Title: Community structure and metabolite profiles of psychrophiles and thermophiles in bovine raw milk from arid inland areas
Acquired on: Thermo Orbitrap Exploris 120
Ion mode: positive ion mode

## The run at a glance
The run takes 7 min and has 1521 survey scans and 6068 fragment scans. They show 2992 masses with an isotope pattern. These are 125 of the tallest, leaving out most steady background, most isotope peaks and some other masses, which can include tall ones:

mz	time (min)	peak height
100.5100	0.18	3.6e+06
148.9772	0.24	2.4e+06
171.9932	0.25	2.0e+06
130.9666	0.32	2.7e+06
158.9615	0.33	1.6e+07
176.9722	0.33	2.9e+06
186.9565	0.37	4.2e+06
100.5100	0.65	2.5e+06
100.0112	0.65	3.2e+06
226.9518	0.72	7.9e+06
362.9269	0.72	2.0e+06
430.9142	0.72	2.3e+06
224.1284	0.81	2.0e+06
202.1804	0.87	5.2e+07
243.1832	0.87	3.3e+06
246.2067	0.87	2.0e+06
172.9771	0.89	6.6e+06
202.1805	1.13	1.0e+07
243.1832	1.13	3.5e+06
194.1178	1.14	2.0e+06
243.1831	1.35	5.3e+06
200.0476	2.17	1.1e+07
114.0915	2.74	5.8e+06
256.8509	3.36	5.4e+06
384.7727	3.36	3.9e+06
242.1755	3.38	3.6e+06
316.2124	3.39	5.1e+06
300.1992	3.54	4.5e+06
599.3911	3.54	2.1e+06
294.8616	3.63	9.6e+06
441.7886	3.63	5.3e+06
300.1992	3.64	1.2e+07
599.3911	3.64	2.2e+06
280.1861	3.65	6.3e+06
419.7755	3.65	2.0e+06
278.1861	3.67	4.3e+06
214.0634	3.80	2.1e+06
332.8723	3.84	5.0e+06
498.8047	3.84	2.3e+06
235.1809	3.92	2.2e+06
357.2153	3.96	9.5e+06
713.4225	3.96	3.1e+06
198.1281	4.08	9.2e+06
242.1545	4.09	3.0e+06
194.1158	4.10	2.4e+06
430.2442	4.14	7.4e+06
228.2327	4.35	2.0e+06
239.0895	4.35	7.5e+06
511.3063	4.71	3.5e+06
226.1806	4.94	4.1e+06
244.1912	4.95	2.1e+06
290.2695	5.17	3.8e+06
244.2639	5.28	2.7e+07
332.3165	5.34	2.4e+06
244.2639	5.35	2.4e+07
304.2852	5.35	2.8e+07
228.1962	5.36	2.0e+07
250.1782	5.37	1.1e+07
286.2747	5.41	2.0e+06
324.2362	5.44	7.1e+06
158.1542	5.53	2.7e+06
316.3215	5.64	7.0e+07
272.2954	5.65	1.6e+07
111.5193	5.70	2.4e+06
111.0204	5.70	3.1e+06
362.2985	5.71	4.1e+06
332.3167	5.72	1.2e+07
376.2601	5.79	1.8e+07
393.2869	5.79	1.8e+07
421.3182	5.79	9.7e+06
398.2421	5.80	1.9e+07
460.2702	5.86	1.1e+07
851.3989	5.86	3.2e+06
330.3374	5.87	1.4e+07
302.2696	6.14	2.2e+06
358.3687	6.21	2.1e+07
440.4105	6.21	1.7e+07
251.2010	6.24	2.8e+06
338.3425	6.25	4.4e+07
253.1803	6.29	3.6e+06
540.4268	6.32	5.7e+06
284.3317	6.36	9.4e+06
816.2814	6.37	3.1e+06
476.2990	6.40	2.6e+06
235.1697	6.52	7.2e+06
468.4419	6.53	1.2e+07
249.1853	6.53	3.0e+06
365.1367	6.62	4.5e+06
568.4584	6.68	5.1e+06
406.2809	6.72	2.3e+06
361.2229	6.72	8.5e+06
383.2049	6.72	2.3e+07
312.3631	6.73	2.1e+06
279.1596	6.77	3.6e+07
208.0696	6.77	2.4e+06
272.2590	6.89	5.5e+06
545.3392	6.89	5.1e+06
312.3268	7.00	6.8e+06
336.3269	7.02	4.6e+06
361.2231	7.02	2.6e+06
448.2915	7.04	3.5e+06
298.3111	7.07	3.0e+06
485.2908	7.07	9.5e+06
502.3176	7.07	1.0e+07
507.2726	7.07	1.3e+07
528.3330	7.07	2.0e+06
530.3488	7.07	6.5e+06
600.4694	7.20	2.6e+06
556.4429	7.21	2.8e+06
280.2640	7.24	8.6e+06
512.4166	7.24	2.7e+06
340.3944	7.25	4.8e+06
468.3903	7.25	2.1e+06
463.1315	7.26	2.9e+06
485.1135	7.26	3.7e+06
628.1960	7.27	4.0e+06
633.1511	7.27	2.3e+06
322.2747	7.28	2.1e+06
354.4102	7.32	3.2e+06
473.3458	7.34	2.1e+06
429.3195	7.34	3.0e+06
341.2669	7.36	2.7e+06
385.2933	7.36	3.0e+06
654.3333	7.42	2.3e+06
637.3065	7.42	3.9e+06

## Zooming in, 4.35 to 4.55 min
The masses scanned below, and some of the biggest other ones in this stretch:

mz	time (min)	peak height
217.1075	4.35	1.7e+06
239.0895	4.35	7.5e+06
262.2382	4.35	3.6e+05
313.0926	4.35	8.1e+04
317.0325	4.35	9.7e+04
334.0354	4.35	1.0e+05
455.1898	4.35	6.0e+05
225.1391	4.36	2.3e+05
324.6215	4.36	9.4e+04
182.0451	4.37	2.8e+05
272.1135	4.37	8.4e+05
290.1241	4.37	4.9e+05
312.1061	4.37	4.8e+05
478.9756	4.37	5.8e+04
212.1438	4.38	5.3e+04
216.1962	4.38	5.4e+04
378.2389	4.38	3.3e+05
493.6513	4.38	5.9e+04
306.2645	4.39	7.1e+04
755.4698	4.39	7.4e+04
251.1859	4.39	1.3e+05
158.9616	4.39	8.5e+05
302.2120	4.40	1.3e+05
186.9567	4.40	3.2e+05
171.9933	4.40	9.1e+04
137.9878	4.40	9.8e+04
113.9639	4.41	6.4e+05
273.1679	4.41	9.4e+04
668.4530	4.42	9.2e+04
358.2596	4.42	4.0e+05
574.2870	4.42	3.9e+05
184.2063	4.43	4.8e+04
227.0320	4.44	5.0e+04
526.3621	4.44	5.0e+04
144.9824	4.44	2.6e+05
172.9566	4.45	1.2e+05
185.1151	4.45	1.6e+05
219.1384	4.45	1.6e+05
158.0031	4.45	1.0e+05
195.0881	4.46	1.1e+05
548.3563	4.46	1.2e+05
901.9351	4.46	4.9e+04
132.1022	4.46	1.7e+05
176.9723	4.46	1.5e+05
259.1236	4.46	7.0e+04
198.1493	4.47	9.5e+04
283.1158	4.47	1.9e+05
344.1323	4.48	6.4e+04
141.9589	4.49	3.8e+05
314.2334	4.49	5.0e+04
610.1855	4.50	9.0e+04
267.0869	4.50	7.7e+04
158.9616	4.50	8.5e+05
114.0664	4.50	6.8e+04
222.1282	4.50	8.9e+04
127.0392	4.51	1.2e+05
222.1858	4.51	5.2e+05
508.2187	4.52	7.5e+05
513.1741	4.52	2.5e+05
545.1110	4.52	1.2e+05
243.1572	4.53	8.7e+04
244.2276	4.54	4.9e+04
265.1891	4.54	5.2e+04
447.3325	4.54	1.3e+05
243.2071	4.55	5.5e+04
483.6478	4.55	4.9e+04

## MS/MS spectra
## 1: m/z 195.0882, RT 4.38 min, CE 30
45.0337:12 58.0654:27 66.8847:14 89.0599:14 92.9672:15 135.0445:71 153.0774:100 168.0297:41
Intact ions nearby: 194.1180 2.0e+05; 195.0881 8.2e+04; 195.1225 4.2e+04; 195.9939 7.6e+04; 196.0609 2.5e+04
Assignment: Ion formula probably C8H11N4O2+.
Ranked candidates for C8H10N4O2 [M+H]+:
  0.06 CC(=O)Nc1cc(NC(C)=O)ncn1
  0.05 N-(2-acetamidopyrimidin-4-yl)acetamide, CC(=O)Nc1ccnc(NC(C)=O)n1
  0.89 other
Peak formulas, by exact mass:
  153.0774 C6H9N4O+ (loss of C2H2O)
  58.0654 C3H8N+
  45.0337 C2H5O+

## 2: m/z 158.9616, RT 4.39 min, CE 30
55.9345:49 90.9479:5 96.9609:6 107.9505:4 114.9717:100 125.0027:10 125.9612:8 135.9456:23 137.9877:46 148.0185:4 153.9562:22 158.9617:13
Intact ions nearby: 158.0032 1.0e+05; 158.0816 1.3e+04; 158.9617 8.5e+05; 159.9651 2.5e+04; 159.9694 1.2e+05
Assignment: Reads as salt cluster ion.

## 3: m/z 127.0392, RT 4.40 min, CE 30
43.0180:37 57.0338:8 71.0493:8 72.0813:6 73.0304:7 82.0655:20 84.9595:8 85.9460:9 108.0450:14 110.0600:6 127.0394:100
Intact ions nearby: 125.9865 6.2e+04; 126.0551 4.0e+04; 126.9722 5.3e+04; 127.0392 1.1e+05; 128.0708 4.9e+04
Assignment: The ion is C6H7O3+.

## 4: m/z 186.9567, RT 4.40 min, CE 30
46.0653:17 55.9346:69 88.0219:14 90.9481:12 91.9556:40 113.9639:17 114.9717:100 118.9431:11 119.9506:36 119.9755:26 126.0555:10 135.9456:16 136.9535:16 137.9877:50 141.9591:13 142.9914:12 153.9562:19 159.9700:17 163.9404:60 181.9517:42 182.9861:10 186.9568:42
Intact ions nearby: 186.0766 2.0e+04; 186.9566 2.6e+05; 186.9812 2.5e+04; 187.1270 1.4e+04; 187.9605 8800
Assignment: Reads as inorganic or metal-containing ion.

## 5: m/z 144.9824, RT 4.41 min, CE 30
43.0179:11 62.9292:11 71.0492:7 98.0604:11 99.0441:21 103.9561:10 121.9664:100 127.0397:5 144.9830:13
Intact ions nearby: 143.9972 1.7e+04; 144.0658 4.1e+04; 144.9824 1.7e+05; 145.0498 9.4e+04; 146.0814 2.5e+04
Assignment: Reads as inorganic or metal-containing ion.

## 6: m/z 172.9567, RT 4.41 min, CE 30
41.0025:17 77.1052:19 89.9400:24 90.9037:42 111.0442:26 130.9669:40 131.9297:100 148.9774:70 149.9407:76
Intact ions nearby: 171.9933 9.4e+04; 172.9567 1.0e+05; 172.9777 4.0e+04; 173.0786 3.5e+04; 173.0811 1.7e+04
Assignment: Reads as inorganic or metal-containing ion.

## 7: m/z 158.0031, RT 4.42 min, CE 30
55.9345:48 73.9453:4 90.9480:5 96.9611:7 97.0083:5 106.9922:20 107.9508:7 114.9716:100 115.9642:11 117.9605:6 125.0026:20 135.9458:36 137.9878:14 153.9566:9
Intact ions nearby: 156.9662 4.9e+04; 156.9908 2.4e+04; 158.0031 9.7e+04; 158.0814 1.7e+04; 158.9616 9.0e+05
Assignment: Reads as inorganic or metal-containing ion.

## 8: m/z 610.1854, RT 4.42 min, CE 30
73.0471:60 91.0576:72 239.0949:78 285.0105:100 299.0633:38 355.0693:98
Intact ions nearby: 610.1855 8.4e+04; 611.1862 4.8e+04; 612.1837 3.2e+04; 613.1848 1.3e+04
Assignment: Reads as siloxane background ion.

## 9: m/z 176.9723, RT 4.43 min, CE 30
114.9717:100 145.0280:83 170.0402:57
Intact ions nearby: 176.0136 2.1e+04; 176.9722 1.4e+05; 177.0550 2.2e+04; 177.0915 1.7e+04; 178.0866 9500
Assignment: Reads as inorganic or metal-containing ion. A better scan would help confirm this.

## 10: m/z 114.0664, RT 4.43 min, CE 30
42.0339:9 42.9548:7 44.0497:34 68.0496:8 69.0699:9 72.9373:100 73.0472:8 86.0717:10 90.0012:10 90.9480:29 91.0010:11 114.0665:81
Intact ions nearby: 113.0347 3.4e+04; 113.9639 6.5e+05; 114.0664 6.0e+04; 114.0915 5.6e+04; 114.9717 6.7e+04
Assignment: Ion formula probably C4H8N3O+. The call may need more than this one scan. The spectrum may be mixed.

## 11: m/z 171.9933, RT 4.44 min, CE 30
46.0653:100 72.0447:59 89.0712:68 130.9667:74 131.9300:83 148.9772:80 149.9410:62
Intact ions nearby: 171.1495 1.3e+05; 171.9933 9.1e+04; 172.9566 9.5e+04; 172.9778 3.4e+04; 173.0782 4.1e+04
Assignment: Reads as inorganic or metal-containing ion. A better scan would help confirm this.

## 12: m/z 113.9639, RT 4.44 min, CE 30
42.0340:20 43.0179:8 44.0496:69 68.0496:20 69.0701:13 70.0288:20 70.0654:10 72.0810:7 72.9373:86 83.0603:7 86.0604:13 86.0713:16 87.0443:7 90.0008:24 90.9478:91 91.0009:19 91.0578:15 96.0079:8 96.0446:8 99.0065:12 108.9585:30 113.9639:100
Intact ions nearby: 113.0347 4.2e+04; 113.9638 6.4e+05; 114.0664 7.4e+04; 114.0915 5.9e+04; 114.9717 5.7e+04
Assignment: Probably not a sample metabolite as such: iron adduct ion, FeC2H4NO+.

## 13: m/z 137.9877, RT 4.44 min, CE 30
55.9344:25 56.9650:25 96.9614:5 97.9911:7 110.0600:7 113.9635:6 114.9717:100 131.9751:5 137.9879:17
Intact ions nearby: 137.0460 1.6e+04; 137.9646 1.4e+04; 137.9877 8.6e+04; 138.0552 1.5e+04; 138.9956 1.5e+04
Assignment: Reads as inorganic or metal-containing ion.

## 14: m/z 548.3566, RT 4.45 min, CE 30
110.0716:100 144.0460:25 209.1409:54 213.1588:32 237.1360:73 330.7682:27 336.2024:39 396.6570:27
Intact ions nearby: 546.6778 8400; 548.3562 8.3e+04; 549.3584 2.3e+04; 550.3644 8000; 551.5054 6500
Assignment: Ion formula probably C27H46N7O5+.
Peak formulas, by exact mass:
  336.2024 C16H26N5O3+
  209.1409 C10H17N4O+
  110.0716 C5H8N3+

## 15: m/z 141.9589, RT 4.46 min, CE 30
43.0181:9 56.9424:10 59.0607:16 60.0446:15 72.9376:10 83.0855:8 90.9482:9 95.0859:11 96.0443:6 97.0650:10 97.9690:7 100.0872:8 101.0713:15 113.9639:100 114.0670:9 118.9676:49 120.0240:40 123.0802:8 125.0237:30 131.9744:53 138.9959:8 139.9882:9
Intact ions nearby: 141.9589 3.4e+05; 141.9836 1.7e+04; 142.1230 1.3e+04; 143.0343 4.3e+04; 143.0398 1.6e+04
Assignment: Reads as inorganic or metal-containing ion.

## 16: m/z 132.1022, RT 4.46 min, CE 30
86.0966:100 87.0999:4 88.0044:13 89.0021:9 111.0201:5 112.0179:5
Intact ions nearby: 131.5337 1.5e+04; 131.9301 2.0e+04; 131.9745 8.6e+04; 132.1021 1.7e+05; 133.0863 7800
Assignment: C6H14NO2+; most likely C6H13NO2 as [M+H]+. No structure assigned. Likely class: Carboxylic acids and derivatives. A better scan would help confirm this.
Ranked candidates for C6H13NO2 [M+H]+:
  0.12 Leucine, CC(C)CC(N)C(=O)O
  0.06 Isoleucine, CCC(C)C(N)C(=O)O
  0.04 Norleucine, CCCCC(N)C(=O)O
  0.78 other
Peak formulas, by exact mass:
  86.0966 C5H12N+ (loss of CH2O2)

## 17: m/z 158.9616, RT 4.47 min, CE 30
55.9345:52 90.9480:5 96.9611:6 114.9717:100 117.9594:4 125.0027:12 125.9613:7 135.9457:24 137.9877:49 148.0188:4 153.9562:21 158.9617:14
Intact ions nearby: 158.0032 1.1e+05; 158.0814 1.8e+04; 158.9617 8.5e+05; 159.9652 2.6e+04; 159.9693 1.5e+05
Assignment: Reads as salt cluster ion.

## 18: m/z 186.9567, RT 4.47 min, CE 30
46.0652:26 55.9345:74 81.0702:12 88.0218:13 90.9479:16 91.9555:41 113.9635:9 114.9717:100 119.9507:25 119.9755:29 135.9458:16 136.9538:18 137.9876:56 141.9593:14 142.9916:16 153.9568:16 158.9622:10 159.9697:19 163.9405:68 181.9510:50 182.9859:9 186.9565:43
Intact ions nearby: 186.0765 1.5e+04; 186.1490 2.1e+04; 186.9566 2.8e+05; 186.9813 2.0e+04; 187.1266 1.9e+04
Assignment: Reads as inorganic or metal-containing ion.

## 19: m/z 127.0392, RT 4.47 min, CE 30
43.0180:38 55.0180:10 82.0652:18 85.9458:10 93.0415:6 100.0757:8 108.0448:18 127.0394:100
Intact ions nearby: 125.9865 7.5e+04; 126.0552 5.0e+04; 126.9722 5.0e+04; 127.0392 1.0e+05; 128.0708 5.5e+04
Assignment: The ion is C6H7O3+.

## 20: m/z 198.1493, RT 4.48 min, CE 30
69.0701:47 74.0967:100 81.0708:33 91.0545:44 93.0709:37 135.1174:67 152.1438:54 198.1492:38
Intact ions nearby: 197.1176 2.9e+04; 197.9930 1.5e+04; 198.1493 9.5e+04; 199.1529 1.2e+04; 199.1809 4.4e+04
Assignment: The ion is C11H20NO2+.
Peak formulas, by exact mass:
  198.1492 C11H20NO2+ (precursor)
  152.1438 C10H18N+ (loss of CH2O2)
  135.1174 C10H15+ (loss of CH5NO2)
  93.0709 C7H9+
  91.0545 C7H7+
  81.0708 C6H9+
  74.0967 C4H12N+
  69.0701 C5H9+

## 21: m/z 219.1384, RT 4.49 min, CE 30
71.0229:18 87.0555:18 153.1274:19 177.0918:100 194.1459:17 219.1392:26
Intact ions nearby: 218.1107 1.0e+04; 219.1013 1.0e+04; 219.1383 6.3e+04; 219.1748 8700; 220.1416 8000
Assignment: The ion is C14H19O2+.
Ranked candidates for C14H18O2 [M+H]+:
  0.08 5-methoxy-6-propan-2-yl-3,4-dihydro-2H-naphthalen-1-one, COc1c(C(C)C)ccc2c1CCCC2=O
  0.04 5,8-dimethyl-6-propan-2-yl-2,3-dihydrochromen-4-one, Cc1cc(C(C)C)c(C)c2c1OCCC2=O
  0.88 other
Peak formulas, by exact mass:
  219.1392 C14H19O2+ (precursor)
  177.0918 C11H13O2+ (loss of C3H6)
  153.1274 C10H17O+ (loss of C4H2O)

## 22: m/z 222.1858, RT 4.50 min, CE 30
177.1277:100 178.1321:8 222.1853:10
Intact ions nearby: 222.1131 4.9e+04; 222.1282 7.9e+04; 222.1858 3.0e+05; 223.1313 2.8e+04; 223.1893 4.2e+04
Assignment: The ion is C14H24NO+.
Peak formulas, by exact mass:
  222.1853 C14H24NO+ (precursor)
  177.1277 C12H17O+ (loss of C2H7N)

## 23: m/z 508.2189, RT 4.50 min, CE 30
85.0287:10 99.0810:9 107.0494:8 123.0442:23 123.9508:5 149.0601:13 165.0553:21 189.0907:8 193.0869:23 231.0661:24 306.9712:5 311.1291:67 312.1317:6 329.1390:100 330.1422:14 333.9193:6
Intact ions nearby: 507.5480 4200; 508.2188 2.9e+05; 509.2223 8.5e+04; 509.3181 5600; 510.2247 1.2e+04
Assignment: C25H34NO10+; most likely C25H30O10 as [M+NH4]+. No structure assigned.
Peak formulas, by exact mass:
  329.1390 C19H21O5+
  311.1291 C19H19O4+
  231.0661 C13H11O4+
  193.0869 C11H13O3+
  189.0907 C12H13O2+
  165.0553 C9H9O3+
  149.0601 C9H9O2+
  123.0442 C7H7O2+
  107.0494 C7H7O+
  99.0810 C6H11O+
  85.0287 C4H5O2+

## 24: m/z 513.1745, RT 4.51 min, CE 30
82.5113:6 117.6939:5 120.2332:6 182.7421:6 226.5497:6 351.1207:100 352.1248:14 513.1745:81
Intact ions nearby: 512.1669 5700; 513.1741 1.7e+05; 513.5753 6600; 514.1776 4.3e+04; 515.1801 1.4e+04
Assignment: Elutes with scan 23, and the two masses fit one molecule, C25H30O10, as [M+NH4]+ there and [M+Na]+ here. That would make the ion C25H30NaO10+.
Peak formulas, by exact mass:
  513.1745 C25H30NaO10+ (precursor)
  351.1207 C19H20NaO5+

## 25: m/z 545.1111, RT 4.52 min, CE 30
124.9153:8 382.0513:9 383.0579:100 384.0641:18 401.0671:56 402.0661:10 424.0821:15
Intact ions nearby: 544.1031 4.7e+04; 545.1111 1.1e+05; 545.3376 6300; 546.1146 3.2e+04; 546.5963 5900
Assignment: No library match. Formula candidates: C17H25N2O18+, score 0.33. Losses from the precursor: C6H10O5 to 383.0579.

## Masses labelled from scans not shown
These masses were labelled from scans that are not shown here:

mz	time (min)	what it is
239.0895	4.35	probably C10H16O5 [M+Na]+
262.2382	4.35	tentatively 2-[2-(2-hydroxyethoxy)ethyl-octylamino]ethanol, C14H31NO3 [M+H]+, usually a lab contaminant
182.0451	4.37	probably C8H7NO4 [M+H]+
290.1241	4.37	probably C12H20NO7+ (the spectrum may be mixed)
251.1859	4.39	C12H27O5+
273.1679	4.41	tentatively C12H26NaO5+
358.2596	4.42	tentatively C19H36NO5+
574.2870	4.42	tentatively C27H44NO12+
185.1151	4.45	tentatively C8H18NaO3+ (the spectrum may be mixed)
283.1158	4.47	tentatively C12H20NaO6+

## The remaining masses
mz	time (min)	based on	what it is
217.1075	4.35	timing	probably [M+H]+ of the molecule that gives 239.0895 (C10H16O5)
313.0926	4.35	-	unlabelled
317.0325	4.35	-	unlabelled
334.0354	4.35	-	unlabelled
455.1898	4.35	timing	probably [2M+Na]+ of the molecule that gives 239.0895 (C10H16O5)
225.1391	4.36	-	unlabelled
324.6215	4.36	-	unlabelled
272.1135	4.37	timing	probably [M+H-H2O]+ of the molecule that gives 290.1241 (C12H19NO7)
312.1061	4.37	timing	probably [M+Na]+ of the molecule that gives 290.1241 (C12H19NO7)
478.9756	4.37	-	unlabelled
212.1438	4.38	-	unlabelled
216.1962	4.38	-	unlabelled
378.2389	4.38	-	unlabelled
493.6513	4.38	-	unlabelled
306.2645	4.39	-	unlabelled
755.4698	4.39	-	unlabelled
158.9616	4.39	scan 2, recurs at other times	probably a salt cluster ion (perhaps background, or a peak's tail)
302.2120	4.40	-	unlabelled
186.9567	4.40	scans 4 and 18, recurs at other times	probably an inorganic or metal-containing ion (perhaps background, or a peak's tail)
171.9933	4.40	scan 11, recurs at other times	probably an inorganic or metal-containing ion (perhaps background, or a peak's tail)
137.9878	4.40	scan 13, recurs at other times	probably an inorganic or metal-containing ion (perhaps background, or a peak's tail)
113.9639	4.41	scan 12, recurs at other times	probably an iron adduct ion (perhaps background, or a peak's tail)
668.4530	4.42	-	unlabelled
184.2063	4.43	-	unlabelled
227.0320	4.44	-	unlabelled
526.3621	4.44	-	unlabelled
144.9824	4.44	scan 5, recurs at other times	probably an inorganic or metal-containing ion (perhaps background, or a peak's tail)
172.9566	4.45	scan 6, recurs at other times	probably an inorganic or metal-containing ion (perhaps background, or a peak's tail)
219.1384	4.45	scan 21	C14H19O2+
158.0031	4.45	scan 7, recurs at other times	probably an inorganic or metal-containing ion (perhaps background, or a peak's tail)
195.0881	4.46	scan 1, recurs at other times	tentatively C8H11N4O2+ (perhaps background, or a peak's tail)
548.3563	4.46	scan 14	tentatively C27H46N7O5+
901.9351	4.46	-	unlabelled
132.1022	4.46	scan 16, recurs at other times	probably C6H13NO2 [M+H]+ (perhaps background, or a peak's tail)
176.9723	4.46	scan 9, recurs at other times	probably an inorganic or metal-containing ion (perhaps background, or a peak's tail)
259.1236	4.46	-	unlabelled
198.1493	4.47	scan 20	C11H20NO2+
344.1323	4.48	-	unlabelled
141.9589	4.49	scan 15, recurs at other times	probably an inorganic or metal-containing ion (perhaps background, or a peak's tail)
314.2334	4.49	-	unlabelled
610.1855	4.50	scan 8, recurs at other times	probably a siloxane background ion (perhaps background, or a peak's tail)
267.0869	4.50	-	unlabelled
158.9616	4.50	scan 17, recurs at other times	probably a salt cluster ion (perhaps background, or a peak's tail)
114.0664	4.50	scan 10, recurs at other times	tentatively C4H8N3O+ (the spectrum may be mixed) (perhaps background, or a peak's tail)
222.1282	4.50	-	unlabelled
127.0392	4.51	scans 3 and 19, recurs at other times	probably C6H7O3+ (perhaps background, or a peak's tail)
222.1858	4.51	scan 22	C14H24NO+
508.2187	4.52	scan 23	probably C25H30O10 [M+NH4]+
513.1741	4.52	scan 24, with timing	probably [M+Na]+ of the molecule that gives 508.2187 (C25H30O10)
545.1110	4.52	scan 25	unlabelled
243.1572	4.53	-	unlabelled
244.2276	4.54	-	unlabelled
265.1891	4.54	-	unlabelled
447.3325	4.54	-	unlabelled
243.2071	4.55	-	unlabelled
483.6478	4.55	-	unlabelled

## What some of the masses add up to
- At 4.35 min, 3 masses probably come from one molecule, C10H16O5: 239.0895 [M+Na]+, 217.1075 [M+H]+ and 455.1898 [2M+Na]+.
- At 4.37 min, 3 masses probably come from one molecule, C12H19NO7: 290.1241 [M+H]+, 312.1061 [M+Na]+ and 272.1135 [M+H-H2O]+.
- At 4.52 min, 2 masses probably come from one molecule, C25H30O10: 508.2187 [M+NH4]+ and 513.1741 [M+Na]+.